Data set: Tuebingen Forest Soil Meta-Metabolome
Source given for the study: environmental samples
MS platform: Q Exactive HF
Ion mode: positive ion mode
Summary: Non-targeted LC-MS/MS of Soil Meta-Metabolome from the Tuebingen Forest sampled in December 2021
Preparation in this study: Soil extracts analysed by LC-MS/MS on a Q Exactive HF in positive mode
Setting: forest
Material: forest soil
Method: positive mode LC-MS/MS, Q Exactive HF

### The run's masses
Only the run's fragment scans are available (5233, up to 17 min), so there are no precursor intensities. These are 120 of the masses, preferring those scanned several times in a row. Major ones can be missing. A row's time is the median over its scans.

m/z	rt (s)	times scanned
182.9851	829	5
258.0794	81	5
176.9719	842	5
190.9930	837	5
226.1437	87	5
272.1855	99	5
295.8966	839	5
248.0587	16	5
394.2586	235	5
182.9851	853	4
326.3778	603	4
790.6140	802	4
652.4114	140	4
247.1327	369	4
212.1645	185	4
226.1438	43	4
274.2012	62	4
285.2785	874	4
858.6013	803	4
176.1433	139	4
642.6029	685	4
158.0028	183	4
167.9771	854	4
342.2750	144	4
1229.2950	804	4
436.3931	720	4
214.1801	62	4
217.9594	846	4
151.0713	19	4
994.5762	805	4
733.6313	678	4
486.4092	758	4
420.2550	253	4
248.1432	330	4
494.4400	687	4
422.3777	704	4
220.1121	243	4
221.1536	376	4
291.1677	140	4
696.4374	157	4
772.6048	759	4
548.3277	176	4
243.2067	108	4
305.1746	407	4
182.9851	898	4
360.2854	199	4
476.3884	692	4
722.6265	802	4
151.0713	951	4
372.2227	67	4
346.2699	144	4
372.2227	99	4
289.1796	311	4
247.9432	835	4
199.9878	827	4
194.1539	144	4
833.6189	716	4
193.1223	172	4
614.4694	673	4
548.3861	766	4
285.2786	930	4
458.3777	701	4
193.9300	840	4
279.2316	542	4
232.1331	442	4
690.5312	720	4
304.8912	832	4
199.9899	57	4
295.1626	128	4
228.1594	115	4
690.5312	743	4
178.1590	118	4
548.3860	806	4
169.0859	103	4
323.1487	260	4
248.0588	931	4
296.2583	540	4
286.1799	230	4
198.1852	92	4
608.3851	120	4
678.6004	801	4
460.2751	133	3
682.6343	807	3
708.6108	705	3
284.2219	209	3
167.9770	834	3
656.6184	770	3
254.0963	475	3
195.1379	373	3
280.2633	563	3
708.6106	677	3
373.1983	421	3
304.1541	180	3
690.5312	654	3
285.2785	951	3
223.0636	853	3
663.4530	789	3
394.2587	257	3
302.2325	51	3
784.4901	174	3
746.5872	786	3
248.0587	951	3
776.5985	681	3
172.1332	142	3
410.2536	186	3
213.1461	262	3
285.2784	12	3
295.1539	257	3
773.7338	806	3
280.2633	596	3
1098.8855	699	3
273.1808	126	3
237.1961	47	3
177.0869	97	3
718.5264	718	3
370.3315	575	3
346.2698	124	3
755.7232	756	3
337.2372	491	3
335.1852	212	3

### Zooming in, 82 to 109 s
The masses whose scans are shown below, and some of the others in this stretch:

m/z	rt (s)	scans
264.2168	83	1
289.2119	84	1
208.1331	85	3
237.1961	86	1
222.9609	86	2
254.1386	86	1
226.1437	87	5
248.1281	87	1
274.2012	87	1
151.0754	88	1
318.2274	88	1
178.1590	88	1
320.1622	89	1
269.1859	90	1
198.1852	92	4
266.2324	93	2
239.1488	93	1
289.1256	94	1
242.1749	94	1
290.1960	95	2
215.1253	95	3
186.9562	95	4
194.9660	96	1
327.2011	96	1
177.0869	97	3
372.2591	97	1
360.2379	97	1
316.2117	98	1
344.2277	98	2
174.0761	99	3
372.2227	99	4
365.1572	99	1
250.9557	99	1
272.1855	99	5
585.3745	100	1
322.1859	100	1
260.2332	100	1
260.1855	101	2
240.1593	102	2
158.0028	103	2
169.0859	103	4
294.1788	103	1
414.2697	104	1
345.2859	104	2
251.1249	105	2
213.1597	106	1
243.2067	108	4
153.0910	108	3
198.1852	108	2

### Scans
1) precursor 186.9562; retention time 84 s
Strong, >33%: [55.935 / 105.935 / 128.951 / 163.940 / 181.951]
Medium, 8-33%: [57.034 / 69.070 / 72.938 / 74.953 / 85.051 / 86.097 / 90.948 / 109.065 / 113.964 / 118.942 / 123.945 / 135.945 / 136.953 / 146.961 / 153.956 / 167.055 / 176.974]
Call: Likely inorganic or metal-containing ion. (p = 0.80)

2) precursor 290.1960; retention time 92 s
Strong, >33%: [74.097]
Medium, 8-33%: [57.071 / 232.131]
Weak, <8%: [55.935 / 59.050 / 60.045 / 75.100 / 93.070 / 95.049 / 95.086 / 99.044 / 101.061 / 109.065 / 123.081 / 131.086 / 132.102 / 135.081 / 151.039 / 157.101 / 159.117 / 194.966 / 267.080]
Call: Composition C14H28NO5+; not identified further. (p = 0.99).
Peak assignments:
135.081: C9H11O+
123.081: C8H11O+
101.061: C5H9O2+
99.044: C5H7O2+
95.049: C6H7O+
93.070: C7H9+
59.050: C3H7O+
57.071: C4H9+

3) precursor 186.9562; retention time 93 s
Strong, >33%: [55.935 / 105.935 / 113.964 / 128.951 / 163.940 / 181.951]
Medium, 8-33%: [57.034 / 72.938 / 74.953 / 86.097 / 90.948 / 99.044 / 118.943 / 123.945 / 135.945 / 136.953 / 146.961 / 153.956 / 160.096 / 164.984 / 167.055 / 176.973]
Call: Likely inorganic or metal-containing ion. (p = 0.80)

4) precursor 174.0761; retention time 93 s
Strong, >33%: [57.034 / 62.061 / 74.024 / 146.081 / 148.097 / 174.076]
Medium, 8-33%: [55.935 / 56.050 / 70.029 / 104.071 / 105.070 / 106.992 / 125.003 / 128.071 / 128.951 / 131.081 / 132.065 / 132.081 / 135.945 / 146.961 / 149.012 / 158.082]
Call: Composition C7H12NO4+; not identified further. (p = 0.99).
Peak assignments:
174.076: C7H12NO4+ (precursor)
146.081: C6H12NO3+
132.065: C5H10NO3+
128.071: C6H10NO2+
104.071: C4H10NO2+
74.024: C2H4NO2+
70.029: C3H4NO+
62.061: C2H8NO+
57.034: C3H5O+
56.050: C3H6N+

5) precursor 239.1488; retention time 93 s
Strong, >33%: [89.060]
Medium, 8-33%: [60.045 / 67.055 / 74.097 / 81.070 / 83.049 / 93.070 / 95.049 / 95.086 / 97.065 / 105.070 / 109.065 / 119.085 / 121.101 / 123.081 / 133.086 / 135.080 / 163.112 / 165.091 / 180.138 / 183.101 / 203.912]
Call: C10H23O6+; most likely C10H22O6 as [M+H]+. No structure assigned. (p = 0.77).
Peak assignments:
135.080: C9H11O+
123.081: C8H11O+
119.085: C9H11+
109.065: C7H9O+
105.070: C8H9+
97.065: C6H9O+
95.086: C7H11+
95.049: C6H7O+
93.070: C7H9+
89.060: C4H9O2+
83.049: C5H7O+
81.070: C6H9+
67.055: C5H7+
Candidates for C10H22O6 [M+H]+, with the chance of each:
pentaethylene glycol, OCCOCCOCCOCCOCCO 0.31
1,2,5,6-tetramethoxyhexane-3,4-diol, COCC(OC)C(O)C(O)C(COC)OC 0.04
none of these 0.65

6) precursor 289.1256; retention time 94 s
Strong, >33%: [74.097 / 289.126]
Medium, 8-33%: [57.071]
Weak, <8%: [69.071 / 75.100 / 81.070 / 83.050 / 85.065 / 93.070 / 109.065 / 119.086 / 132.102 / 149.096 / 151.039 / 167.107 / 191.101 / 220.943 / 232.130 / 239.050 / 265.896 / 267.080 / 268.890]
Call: Low-mass fragments fit 149.096 C10H13O+, 109.065 C7H9O+, 74.097 C4H12N+. No confident formula. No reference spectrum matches.

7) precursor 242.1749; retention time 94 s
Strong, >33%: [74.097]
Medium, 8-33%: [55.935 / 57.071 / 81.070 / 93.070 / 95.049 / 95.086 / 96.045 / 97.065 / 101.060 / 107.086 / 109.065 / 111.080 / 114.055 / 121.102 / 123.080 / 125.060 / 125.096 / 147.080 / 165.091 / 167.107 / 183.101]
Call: C13H24NO3+; most likely C13H23NO3 as [M+H]+. No structure assigned. (p = 0.71).
Peak assignments:
167.107: C10H15O2+
165.091: C10H13O2+
147.080: C10H11O+
125.096: C8H13O+
125.060: C7H9O2+
123.080: C8H11O+
114.055: C5H8NO2+
111.080: C7H11O+
109.065: C7H9O+
107.086: C8H11+
101.060: C5H9O2+
97.065: C6H9O+
96.045: C5H6NO+
95.086: C7H11+
95.049: C6H7O+
93.070: C7H9+
81.070: C6H9+
74.097: C4H12N+
57.071: C4H9+

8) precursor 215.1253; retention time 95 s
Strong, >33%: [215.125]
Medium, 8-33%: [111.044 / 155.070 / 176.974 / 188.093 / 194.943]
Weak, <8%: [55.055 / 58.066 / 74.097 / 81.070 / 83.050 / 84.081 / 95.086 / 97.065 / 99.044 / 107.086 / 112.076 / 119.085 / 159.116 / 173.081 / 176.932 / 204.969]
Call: Low-mass fragments fit 155.070 C8H11O3+, 84.081 C5H10N+, 74.097 C4H12N+, 58.066 C3H8N+. No confident formula. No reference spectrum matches.

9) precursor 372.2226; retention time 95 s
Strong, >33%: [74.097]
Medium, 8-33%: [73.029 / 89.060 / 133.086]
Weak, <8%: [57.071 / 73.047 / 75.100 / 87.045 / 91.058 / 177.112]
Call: Ion formula probably C15H34NO9+. (p = 0.71).
Peak assignments:
89.060: C4H9O2+
73.029: C3H5O2+
57.071: C4H9+

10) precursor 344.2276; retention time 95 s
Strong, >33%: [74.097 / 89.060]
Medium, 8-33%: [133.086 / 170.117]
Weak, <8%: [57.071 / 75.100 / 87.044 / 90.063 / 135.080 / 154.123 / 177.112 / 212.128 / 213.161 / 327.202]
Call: Composition C14H34NO8+; not identified further. (p = 1.00).
Peak assignments:
212.128: C11H18NO3+
177.112: C8H17O4+
170.117: C9H16NO2+
89.060: C4H9O2+
57.071: C4H9+

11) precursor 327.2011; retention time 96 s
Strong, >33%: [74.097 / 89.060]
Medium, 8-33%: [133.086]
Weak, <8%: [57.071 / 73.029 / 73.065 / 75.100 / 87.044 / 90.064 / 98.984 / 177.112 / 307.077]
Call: Best structure, with high confidence: heptaethylene glycol, OCCOCCOCCOCCOCCOCCOCCO (C14H30O8, [M+H]+). (p = 0.94).
Peak assignments:
89.060: C4H9O2+
73.065: C4H9O+
73.029: C3H5O2+
57.071: C4H9+
Candidates for C14H30O8 [M+H]+, with the chance of each:
heptaethylene glycol, OCCOCCOCCOCCOCCOCCOCCO 0.94
none of these 0.06

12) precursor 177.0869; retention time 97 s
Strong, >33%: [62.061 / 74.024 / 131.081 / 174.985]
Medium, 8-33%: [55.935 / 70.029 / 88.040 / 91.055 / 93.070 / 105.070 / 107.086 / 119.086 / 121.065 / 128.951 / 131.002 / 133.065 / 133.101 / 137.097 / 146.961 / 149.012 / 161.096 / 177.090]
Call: C6H13N2O4+; most likely C6H12N2O4 as [M+H]+. No structure assigned. (p = 0.85). Likely class: Carboxylic acids and derivatives.
Peak assignments:
88.040: C3H6NO2+
74.024: C2H4NO2+
70.029: C3H4NO+
62.061: C2H8NO+

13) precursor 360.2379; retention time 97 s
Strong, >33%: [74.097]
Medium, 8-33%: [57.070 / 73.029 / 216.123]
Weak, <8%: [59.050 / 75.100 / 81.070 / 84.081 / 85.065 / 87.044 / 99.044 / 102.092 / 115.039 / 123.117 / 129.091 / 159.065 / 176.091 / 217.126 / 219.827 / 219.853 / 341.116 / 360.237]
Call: Ion formula probably C18H34NO6+. This scan alone may not settle the call. (p = 0.80).
Peak assignments:
360.237: C18H34NO6+ (precursor)
216.123: C10H18NO4+
159.065: C7H11O4+
74.097: C4H12N+
73.029: C3H5O2+
57.070: C4H9+

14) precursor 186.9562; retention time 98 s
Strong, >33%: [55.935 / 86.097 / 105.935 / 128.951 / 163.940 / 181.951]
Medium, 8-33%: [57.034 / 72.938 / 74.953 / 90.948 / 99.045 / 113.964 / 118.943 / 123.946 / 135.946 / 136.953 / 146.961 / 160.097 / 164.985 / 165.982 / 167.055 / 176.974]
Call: Likely inorganic or metal-containing ion. (p = 0.80)

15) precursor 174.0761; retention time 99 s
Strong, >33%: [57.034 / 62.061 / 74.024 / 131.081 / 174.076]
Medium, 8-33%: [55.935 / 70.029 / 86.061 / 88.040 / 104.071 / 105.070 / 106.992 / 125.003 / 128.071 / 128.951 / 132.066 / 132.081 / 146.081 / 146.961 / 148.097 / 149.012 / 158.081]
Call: Composition C7H12NO4+; not identified further. (p = 0.99).
Peak assignments:
174.076: C7H12NO4+ (precursor)
146.081: C6H12NO3+
132.066: C5H10NO3+
128.071: C6H10NO2+
104.071: C4H10NO2+
88.040: C3H6NO2+
86.061: C4H8NO+
74.024: C2H4NO2+
70.029: C3H4NO+
62.061: C2H8NO+
57.034: C3H5O+

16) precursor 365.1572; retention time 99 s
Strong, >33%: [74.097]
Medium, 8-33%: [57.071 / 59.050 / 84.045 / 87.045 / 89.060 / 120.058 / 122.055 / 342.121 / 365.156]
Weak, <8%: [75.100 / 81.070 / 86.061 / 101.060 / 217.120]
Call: Comes out with scan 11, and the two masses fit one molecule, C14H30O8, as [M+H]+ there and [M+K]+ here. So this ion is probably C14H30KO8+.

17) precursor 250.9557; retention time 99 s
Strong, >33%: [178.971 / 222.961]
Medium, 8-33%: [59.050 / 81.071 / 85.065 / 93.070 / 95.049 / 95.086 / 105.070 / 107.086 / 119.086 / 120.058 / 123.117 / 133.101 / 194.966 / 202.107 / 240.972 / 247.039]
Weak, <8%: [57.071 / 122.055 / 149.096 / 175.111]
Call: Likely inorganic or metal-containing ion. This scan alone may not settle the call. (p = 0.78)

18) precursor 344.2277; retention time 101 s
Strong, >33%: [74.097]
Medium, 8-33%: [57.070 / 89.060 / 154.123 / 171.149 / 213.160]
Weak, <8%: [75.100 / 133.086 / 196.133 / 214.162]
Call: Comes out with scan 11, and the two masses fit one molecule, C14H30O8, as [M+H]+ there and [M+NH4]+ here. So this ion is probably C14H34NO8+.
Peak assignments:
196.133: C11H18NO2+
154.123: C9H16NO+
89.060: C4H9O2+
57.070: C4H9+

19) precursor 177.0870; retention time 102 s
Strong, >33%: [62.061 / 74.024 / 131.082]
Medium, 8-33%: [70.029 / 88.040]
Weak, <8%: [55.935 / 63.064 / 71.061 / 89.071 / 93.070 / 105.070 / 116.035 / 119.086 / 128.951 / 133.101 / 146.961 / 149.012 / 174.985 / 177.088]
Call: C6H13N2O4+; most likely C6H12N2O4 as [M+H]+. No structure assigned. (p = 0.95).
Peak assignments:
177.088: C6H13N2O4+ (precursor)
89.071: C3H9N2O+
88.040: C3H6NO2+
74.024: C2H4NO2+
70.029: C3H4NO+
62.061: C2H8NO+

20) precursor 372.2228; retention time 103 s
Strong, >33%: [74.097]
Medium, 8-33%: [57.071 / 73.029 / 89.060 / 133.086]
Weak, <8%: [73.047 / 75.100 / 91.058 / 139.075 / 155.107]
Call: Ion formula probably C15H34NO9+. (p = 0.71).
Peak assignments:
89.060: C4H9O2+
73.029: C3H5O2+
57.071: C4H9+

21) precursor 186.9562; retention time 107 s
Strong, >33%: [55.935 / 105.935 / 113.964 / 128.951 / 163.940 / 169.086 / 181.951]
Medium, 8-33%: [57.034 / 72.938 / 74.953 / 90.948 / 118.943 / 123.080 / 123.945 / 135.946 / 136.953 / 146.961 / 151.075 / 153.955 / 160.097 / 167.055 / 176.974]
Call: Likely inorganic or metal-containing ion. (p = 0.80)

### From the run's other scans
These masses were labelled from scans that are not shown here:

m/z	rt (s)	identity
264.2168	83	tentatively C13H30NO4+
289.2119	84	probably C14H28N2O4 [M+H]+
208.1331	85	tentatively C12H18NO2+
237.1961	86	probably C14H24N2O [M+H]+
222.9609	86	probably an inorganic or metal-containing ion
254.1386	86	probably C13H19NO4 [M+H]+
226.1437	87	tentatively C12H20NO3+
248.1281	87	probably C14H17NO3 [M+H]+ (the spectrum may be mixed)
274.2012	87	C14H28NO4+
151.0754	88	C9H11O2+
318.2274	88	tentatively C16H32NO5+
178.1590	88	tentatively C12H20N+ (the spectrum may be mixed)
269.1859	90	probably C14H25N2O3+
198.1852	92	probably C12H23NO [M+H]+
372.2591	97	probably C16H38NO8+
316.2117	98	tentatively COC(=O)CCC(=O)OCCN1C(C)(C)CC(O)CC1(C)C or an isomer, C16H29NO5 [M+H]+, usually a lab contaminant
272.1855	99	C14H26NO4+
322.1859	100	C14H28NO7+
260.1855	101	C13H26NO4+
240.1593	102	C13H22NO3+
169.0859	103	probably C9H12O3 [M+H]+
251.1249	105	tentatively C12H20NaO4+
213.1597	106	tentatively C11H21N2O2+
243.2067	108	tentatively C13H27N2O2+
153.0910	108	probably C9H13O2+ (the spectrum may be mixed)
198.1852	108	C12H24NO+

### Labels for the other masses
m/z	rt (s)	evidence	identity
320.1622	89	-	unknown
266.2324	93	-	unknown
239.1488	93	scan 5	probably C10H22O6 [M+H]+
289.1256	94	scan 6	unknown
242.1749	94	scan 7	probably C13H23NO3 [M+H]+
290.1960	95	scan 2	C14H28NO5+
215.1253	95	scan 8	unknown
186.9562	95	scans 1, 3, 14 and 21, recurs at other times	probably an inorganic or metal-containing ion (perhaps background, or a peak's tail)
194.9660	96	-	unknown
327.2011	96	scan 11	heptaethylene glycol, C14H30O8 [M+H]+, usually a lab contaminant
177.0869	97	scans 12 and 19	probably C6H12N2O4 [M+H]+
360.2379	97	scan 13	tentatively C18H34NO6+
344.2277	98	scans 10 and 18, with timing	probably [M+NH4]+ of the molecule that gives 327.2011 (heptaethylene glycol), usually a lab contaminant
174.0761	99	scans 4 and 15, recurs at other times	C7H12NO4+ (perhaps background, or a peak's tail)
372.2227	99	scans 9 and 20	tentatively C15H34NO9+, in a PEG-type series, so probably a contaminant
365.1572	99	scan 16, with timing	probably [M+K]+ of the molecule that gives 327.2011 (heptaethylene glycol), usually a lab contaminant
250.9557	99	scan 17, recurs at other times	probably an inorganic or metal-containing ion (perhaps background, or a peak's tail)
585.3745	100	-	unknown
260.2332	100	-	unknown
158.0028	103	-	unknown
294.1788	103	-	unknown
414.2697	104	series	likely a PEG-type polymer or detergent, in a series 44.026 Da apart in neutral mass
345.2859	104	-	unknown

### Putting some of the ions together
- At 96 s, 3 masses probably come from one molecule, heptaethylene glycol (C14H30O8), usually a lab contaminant: 327.2011 [M+H]+, 344.2277 [M+NH4]+ and 365.1572 [M+K]+.